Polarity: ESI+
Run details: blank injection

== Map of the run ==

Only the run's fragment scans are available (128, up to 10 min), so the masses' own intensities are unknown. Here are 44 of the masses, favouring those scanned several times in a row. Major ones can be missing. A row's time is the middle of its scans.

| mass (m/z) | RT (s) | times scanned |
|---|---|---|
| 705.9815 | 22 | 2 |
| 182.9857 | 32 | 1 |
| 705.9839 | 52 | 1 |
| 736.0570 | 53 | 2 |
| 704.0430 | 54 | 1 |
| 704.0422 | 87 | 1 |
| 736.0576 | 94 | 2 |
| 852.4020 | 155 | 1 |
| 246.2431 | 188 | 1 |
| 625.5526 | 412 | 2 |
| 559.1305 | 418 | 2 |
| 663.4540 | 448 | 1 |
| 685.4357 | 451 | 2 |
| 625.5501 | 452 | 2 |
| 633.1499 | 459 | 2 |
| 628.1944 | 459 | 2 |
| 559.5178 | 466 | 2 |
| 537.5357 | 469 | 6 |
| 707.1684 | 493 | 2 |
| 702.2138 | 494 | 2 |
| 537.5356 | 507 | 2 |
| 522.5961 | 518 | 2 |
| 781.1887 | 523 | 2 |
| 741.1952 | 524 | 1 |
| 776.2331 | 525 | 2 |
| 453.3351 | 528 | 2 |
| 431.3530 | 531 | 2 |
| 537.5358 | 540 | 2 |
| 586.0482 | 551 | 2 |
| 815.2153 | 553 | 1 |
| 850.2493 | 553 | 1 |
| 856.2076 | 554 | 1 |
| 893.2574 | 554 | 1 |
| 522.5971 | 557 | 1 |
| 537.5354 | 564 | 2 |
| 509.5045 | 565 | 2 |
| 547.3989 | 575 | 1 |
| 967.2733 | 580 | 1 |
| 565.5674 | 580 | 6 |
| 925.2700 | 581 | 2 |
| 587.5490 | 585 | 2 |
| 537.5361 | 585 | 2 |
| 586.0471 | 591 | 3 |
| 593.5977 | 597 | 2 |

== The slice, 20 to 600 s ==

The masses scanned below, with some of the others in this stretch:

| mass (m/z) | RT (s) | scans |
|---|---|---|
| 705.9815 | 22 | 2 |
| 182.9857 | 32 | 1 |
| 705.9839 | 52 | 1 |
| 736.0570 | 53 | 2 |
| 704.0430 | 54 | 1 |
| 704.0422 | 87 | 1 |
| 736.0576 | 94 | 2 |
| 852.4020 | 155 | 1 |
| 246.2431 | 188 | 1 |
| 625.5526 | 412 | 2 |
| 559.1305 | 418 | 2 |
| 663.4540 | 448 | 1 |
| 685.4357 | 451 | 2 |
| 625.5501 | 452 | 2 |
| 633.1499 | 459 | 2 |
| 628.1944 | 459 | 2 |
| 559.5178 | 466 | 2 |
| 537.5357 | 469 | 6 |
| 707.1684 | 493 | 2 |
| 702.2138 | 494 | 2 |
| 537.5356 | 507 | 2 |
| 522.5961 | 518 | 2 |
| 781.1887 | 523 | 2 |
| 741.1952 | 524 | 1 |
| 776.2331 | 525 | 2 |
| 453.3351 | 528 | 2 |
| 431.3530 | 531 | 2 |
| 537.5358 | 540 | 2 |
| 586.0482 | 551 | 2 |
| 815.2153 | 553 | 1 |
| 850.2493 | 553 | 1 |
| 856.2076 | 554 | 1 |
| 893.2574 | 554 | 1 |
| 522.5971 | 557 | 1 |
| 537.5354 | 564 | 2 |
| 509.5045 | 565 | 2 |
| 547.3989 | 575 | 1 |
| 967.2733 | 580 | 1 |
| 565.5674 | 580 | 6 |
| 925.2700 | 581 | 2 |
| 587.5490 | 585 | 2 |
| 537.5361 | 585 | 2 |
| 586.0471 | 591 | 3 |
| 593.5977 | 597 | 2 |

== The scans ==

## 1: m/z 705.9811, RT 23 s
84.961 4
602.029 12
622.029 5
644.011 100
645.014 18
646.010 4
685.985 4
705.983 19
Not annotated.

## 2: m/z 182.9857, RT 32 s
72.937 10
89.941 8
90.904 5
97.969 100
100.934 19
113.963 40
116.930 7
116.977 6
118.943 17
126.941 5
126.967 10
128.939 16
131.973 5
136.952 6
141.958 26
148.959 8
Reads as inorganic or metal-containing ion.

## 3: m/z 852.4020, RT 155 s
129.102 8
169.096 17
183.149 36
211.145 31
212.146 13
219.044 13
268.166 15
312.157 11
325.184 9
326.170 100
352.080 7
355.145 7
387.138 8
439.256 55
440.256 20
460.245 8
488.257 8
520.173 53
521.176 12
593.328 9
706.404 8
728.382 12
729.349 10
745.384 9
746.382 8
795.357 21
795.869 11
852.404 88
Small ions: 129.102 C6H13N2O+.

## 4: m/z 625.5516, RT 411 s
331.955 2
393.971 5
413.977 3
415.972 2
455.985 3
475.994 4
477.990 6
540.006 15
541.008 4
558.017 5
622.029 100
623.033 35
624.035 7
Ion formula C37H73N2O5+; adduct and structure open. Some main peaks are unassigned, so the spectrum may be mixed.

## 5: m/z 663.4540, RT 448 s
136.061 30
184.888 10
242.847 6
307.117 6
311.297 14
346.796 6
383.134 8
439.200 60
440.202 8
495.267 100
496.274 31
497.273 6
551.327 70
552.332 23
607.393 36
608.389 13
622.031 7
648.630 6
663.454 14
Neutral formula C42H63O4P ([M+H]+); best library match Tris(2,4-di-tert-butylphenyl)phosphate, SMILES CC(C)(C)c1ccc(OP(=O)(Oc2ccc(C(C)(C)C)cc2C(C)(C)C)Oc2ccc(C(C)(C)C)cc2C(C)(C)C)c(C(C)(C)C)c1.
Peaks: 495.267 C30H40O4P+ (C12H24 lost) | 496.274 C30H41O4P+• | 607.393 C38H56O4P+ (C4H8 lost) | 663.454 C42H64O4P+ precursor

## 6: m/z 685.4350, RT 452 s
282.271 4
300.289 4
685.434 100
Elutes with scan 5, and the two masses fit one molecule, C42H63O4P, as [M+H]+ there and [M+Na]+ here. That would make the ion C42H63NaO4P+.

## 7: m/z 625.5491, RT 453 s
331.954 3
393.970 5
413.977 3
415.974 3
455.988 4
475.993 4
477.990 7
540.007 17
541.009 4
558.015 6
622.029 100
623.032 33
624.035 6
Ion formula C37H73N2O5+; adduct and structure open. Some main peaks are unassigned, so the spectrum may be mixed.

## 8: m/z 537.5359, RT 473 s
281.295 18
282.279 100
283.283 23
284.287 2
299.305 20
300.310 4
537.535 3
[M+H]+ of C34H68N2O2; a weak lead is N-[2-(hexadecanoylamino)ethyl]hexadecanamide, CCCCCCCCCCCCCCCC(=O)NCCNC(=O)CCCCCCCCCCCCCCC or something close to it. Class: Fatty Acyls.
Peaks: 281.295 C18H37N2+ | 282.279 C18H36NO+ | 299.305 C18H39N2O+ | 537.535 C34H69N2O2+ precursor

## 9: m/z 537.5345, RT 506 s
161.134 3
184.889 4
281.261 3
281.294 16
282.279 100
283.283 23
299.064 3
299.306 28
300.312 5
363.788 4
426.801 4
Best ion formula, uncertain: C34H69N2O2+. A better scan would help confirm this.
Peaks: 282.279 C18H36NO+ | 299.306 C18H39N2O+
Ranked candidates for C34H68N2O2 [M+H]+: N-[2-(hexadecanoylamino)ethyl]hexadecanamide, CCCCCCCCCCCCCCCC(=O)NCCNC(=O)CCCCCCCCCCCCCCC, p=0.45 | none of these, p=0.55

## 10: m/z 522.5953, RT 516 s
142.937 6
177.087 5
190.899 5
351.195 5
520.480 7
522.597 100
Best ion formula, uncertain: C36H76N+. A better scan would help confirm this.

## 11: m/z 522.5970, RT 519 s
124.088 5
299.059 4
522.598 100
Ion formula C36H76N+; adduct and structure open. A better scan would help confirm this.

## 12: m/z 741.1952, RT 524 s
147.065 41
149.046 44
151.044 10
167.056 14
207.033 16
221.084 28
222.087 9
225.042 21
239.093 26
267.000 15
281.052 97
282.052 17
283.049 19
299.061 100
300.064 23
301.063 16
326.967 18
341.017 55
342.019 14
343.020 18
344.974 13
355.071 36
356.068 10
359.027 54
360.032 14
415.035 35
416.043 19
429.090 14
Small ions: 167.056 C6H7N4O2+, 149.046 C6H5N4O+.

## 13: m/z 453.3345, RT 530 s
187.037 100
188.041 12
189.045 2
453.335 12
Best ion formula, uncertain: C28H46NaO3+.
Peaks: 187.037 C9H8NaO3+ | 453.335 C28H46NaO3+ precursor
Ranked candidates for C28H46O3 [M+Na]+: Cc1c(O)cc2c(c1C=O)OC(C)(CCCC(C)CCCC(C)CCCC(C)C)CC2, p=0.11 | Cc1cc(O)c(C=O)c2c1OC(C)(CCCC(C)CCCC(C)CCCC(C)C)CC2, p=0.10 | CC(=O)c1c(O)ccc2c1OC(C)(CCCC(C)CCCC(C)CCCC(C)C)CC2, p=0.06 | CC(=O)c1cc2c(cc1O)OC(C)(CCCC(C)CCCC(C)CCCC(C)C)CC2, p=0.04 | none of these, p=0.69

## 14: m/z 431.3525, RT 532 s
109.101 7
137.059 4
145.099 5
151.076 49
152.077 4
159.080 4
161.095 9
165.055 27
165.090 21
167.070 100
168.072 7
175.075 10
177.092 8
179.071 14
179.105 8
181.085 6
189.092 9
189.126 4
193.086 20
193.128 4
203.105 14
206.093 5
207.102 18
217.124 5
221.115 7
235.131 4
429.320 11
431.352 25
C28H47O3+; most likely C28H46O3 as [M+H]+. No structure assigned.
Peaks: 109.101 C8H13+ | 151.076 C9H11O2+ | 159.080 C11H11O+ | 165.055 C9H9O3+ | 165.090 C10H13O2+ | 167.070 C9H11O3+ | 175.075 C11H11O2+ | 177.092 C11H13O2+ | 179.071 C10H11O3+ | 189.092 C12H13O2+ | 193.086 C11H13O3+ | 207.102 C12H15O3+ | 431.352 C28H47O3+ precursor
Ranked candidates for C28H46O3 [M+H]+: CC1=C(C)C2=C(CCC(C)(CCCC(C)CCCC(C)CCCC(C)C)O2)C(=O)C1=O, p=0.11 | CC(=CCC1=C(O)C(C)=C(C)C(=O)C1=O)CCCC(C)CCCC(C)CCCC(C)C, p=0.06 | Cc1c(O)cc2c(c1C)OC(C)(CCCC(C)CCCC(C)CCCC(C)C)CC2=O, p=0.05 | Cc1c(O)cc2c(c1C=O)OC(C)(CCCC(C)CCCC(C)CCCC(C)C)CC2, p=0.03 | none of these, p=0.75

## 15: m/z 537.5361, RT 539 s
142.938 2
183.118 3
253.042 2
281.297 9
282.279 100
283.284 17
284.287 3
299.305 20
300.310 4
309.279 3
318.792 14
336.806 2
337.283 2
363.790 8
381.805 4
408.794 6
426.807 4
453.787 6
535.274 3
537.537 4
[M+H]+ of C34H68N2O2; a weak lead is N-[2-(hexadecanoylamino)ethyl]hexadecanamide, CCCCCCCCCCCCCCCC(=O)NCCNC(=O)CCCCCCCCCCCCCCC or something close to it. Class: Fatty Acyls.
Peaks: 282.279 C18H36NO+ | 299.305 C18H39N2O+ | 537.537 C34H69N2O2+ precursor

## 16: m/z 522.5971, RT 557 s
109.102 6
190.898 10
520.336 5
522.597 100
Ion formula C36H76N+; adduct and structure open.

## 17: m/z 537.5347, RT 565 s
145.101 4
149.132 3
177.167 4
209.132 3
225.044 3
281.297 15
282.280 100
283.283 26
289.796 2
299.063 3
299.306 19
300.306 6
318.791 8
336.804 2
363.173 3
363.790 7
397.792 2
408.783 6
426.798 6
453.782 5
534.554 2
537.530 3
[M+H]+ of C34H68N2O2; a weak lead is N-[2-(hexadecanoylamino)ethyl]hexadecanamide, CCCCCCCCCCCCCCCC(=O)NCCNC(=O)CCCCCCCCCCCCCCC or something close to it. Class: Fatty Acyls.
Peaks: 281.297 C18H37N2+ | 282.280 C18H36NO+ | 299.306 C18H39N2O+ | 537.530 C34H69N2O2+ precursor

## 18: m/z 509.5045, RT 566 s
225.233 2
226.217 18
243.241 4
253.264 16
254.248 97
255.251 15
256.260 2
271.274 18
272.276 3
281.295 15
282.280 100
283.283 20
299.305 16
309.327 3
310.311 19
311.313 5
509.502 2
[M+H]+ of C32H64N2O2; a weak lead is N-[2-(tetradecanoylamino)ethyl]hexadecanamide, CCCCCCCCCCCCCCCC(=O)NCCNC(=O)CCCCCCCCCCCCC or something close to it. Class: Fatty Acyls.
Peaks: 226.217 C14H28NO+ | 253.264 C16H33N2+ | 254.248 C16H32NO+ | 271.274 C16H35N2O+ | 281.295 C18H37N2+ | 282.280 C18H36NO+ | 299.305 C18H39N2O+ | 310.311 C20H40NO+ (C12H25NO lost) | 509.502 C32H65N2O2+ precursor

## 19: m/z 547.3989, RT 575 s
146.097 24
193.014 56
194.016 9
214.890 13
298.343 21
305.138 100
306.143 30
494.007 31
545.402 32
C33H55O6+; most likely C33H54O6 as [M+H]+. No structure assigned. A better scan would help confirm this.
Peaks: 193.014 C9H5O5+ | 305.138 C17H21O5+

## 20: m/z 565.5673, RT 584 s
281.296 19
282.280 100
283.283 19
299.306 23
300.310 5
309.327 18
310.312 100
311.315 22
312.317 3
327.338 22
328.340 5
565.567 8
[M+H]+ of C36H72N2O2; probably N-[2-(hexadecanoylamino)ethyl]octadecanamide, CCCCCCCCCCCCCCCCCC(=O)NCCNC(=O)CCCCCCCCCCCCCCC or a near isomer. Class: Fatty Acyls.
Peaks: 281.296 C18H37N2+ | 282.280 C18H36NO+ | 299.306 C18H39N2O+ | 309.327 C20H41N2+ | 310.312 C20H40NO+ | 327.338 C20H43N2O+ | 565.567 C36H73N2O2+ precursor

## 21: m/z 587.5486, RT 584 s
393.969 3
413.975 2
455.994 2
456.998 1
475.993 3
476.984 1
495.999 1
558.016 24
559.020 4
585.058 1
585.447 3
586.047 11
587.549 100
Comes out with scan 20, and together they fit one molecule, C36H72N2O2, as [M+H]+ there and [M+Na]+ here. So this ion is probably C36H72N2NaO2+.

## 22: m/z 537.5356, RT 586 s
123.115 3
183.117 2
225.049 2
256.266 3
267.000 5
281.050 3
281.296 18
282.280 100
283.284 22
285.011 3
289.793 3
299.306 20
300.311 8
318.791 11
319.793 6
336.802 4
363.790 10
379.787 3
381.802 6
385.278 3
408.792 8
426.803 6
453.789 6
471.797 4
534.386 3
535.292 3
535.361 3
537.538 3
[M+H]+ of C34H68N2O2; a weak lead is N-[2-(hexadecanoylamino)ethyl]hexadecanamide, CCCCCCCCCCCCCCCC(=O)NCCNC(=O)CCCCCCCCCCCCCCC or something close to it.
Peaks: 281.296 C18H37N2+ | 282.280 C18H36NO+ | 299.306 C18H39N2O+ | 537.538 C34H69N2O2+ precursor

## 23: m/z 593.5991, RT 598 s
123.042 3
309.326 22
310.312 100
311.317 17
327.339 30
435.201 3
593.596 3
[M+H]+ of C38H76N2O2; probably CCCCCCCCCCCCCCCCCC(=O)NCCNC(=O)CCCCCCCCCCCCCCCCC or a near isomer. Class: Fatty Acyls.
Peaks: 309.326 C20H41N2+ | 310.312 C20H40NO+ | 593.596 C38H77N2O2+ precursor

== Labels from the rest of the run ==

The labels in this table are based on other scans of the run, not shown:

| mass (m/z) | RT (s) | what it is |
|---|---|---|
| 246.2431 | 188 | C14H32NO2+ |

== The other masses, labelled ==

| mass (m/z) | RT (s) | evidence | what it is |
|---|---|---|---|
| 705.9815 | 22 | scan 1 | not assigned |
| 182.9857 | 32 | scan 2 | probably an inorganic or metal-containing ion |
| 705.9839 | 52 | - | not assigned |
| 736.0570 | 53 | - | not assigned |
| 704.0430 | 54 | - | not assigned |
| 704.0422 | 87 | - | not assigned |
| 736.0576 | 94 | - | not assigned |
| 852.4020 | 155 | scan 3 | not assigned |
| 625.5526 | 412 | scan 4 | probably C37H73N2O5+ (the spectrum may be mixed) |
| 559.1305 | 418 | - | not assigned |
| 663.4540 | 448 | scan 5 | putatively Tris(2,4-di-tert-butylphenyl)phosphate, C42H63O4P [M+H]+, usually a lab contaminant |
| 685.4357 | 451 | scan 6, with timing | probably [M+Na]+ of the molecule that gives 663.4540 (putatively Tris(2,4-di-tert-butylphenyl)phosphate), usually a lab contaminant |
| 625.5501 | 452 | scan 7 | probably C37H73N2O5+ (the spectrum may be mixed) |
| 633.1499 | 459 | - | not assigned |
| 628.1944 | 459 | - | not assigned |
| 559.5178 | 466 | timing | probably [M+Na]+ of the molecule that gives 537.5357 (tentatively N-[2-(hexadecanoylamino)ethyl]hexadecanamide or an isomer), usually a lab contaminant |
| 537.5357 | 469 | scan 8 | tentatively N-[2-(hexadecanoylamino)ethyl]hexadecanamide or an isomer, C34H68N2O2 [M+H]+, usually a lab contaminant |
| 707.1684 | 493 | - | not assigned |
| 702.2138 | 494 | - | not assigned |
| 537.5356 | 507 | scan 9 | tentatively C34H69N2O2+ |
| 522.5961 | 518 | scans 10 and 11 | tentatively C36H76N+ |
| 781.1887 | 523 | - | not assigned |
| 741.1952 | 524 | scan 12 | not assigned |
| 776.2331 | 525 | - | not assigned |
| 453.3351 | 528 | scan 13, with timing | probably [M+Na]+ of the molecule that gives 431.3530 (C28H46O3) |
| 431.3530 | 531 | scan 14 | probably C28H46O3 [M+H]+ |
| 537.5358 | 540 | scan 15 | tentatively N-[2-(hexadecanoylamino)ethyl]hexadecanamide or an isomer, C34H68N2O2 [M+H]+, usually a lab contaminant |
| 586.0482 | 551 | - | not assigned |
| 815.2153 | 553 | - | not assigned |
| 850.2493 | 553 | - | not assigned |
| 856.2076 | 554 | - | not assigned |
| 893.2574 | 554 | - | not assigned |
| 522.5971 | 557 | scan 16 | probably C36H76N+ |
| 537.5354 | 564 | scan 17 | tentatively N-[2-(hexadecanoylamino)ethyl]hexadecanamide or an isomer, C34H68N2O2 [M+H]+, usually a lab contaminant |
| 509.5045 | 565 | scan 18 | tentatively N-[2-(tetradecanoylamino)ethyl]hexadecanamide or an isomer, C32H64N2O2 [M+H]+, usually a lab contaminant |
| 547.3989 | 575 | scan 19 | probably C33H54O6 [M+H]+ |
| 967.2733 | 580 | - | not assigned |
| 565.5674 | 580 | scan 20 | likely N-[2-(hexadecanoylamino)ethyl]octadecanamide or an isomer, C36H72N2O2 [M+H]+, usually a lab contaminant |
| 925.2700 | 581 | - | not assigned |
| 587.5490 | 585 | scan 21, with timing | probably [M+Na]+ of the molecule that gives 565.5674 (likely N-[2-(hexadecanoylamino)ethyl]octadecanamide or an isomer), usually a lab contaminant |
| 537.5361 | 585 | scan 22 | tentatively N-[2-(hexadecanoylamino)ethyl]hexadecanamide or an isomer, C34H68N2O2 [M+H]+, usually a lab contaminant |
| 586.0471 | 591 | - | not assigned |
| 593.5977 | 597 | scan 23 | likely CCCCCCCCCCCCCCCCCC(=O)NCCNC(=O)CCCCCCCCCCCCCCCCC or an isomer, C38H76N2O2 [M+H]+, usually a lab contaminant |

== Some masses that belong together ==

- At 448 s, 2 masses probably come from one molecule, putatively Tris(2,4-di-tert-butylphenyl)phosphate (C42H63O4P), usually a lab contaminant: 663.4540 [M+H]+ and 685.4357 [M+Na]+.
- At 469 s, 2 masses probably come from one molecule, tentatively N-[2-(hexadecanoylamino)ethyl]hexadecanamide or an isomer (C34H68N2O2), usually a lab contaminant: 537.5357 [M+H]+ and 559.5178 [M+Na]+.
- At 531 s, 2 masses probably come from one molecule, C28H46O3: 431.3530 [M+H]+ and 453.3351 [M+Na]+.
- At 580 s, 2 masses probably come from one molecule, likely N-[2-(hexadecanoylamino)ethyl]octadecanamide or an isomer (C36H72N2O2), usually a lab contaminant: 565.5674 [M+H]+ and 587.5490 [M+Na]+.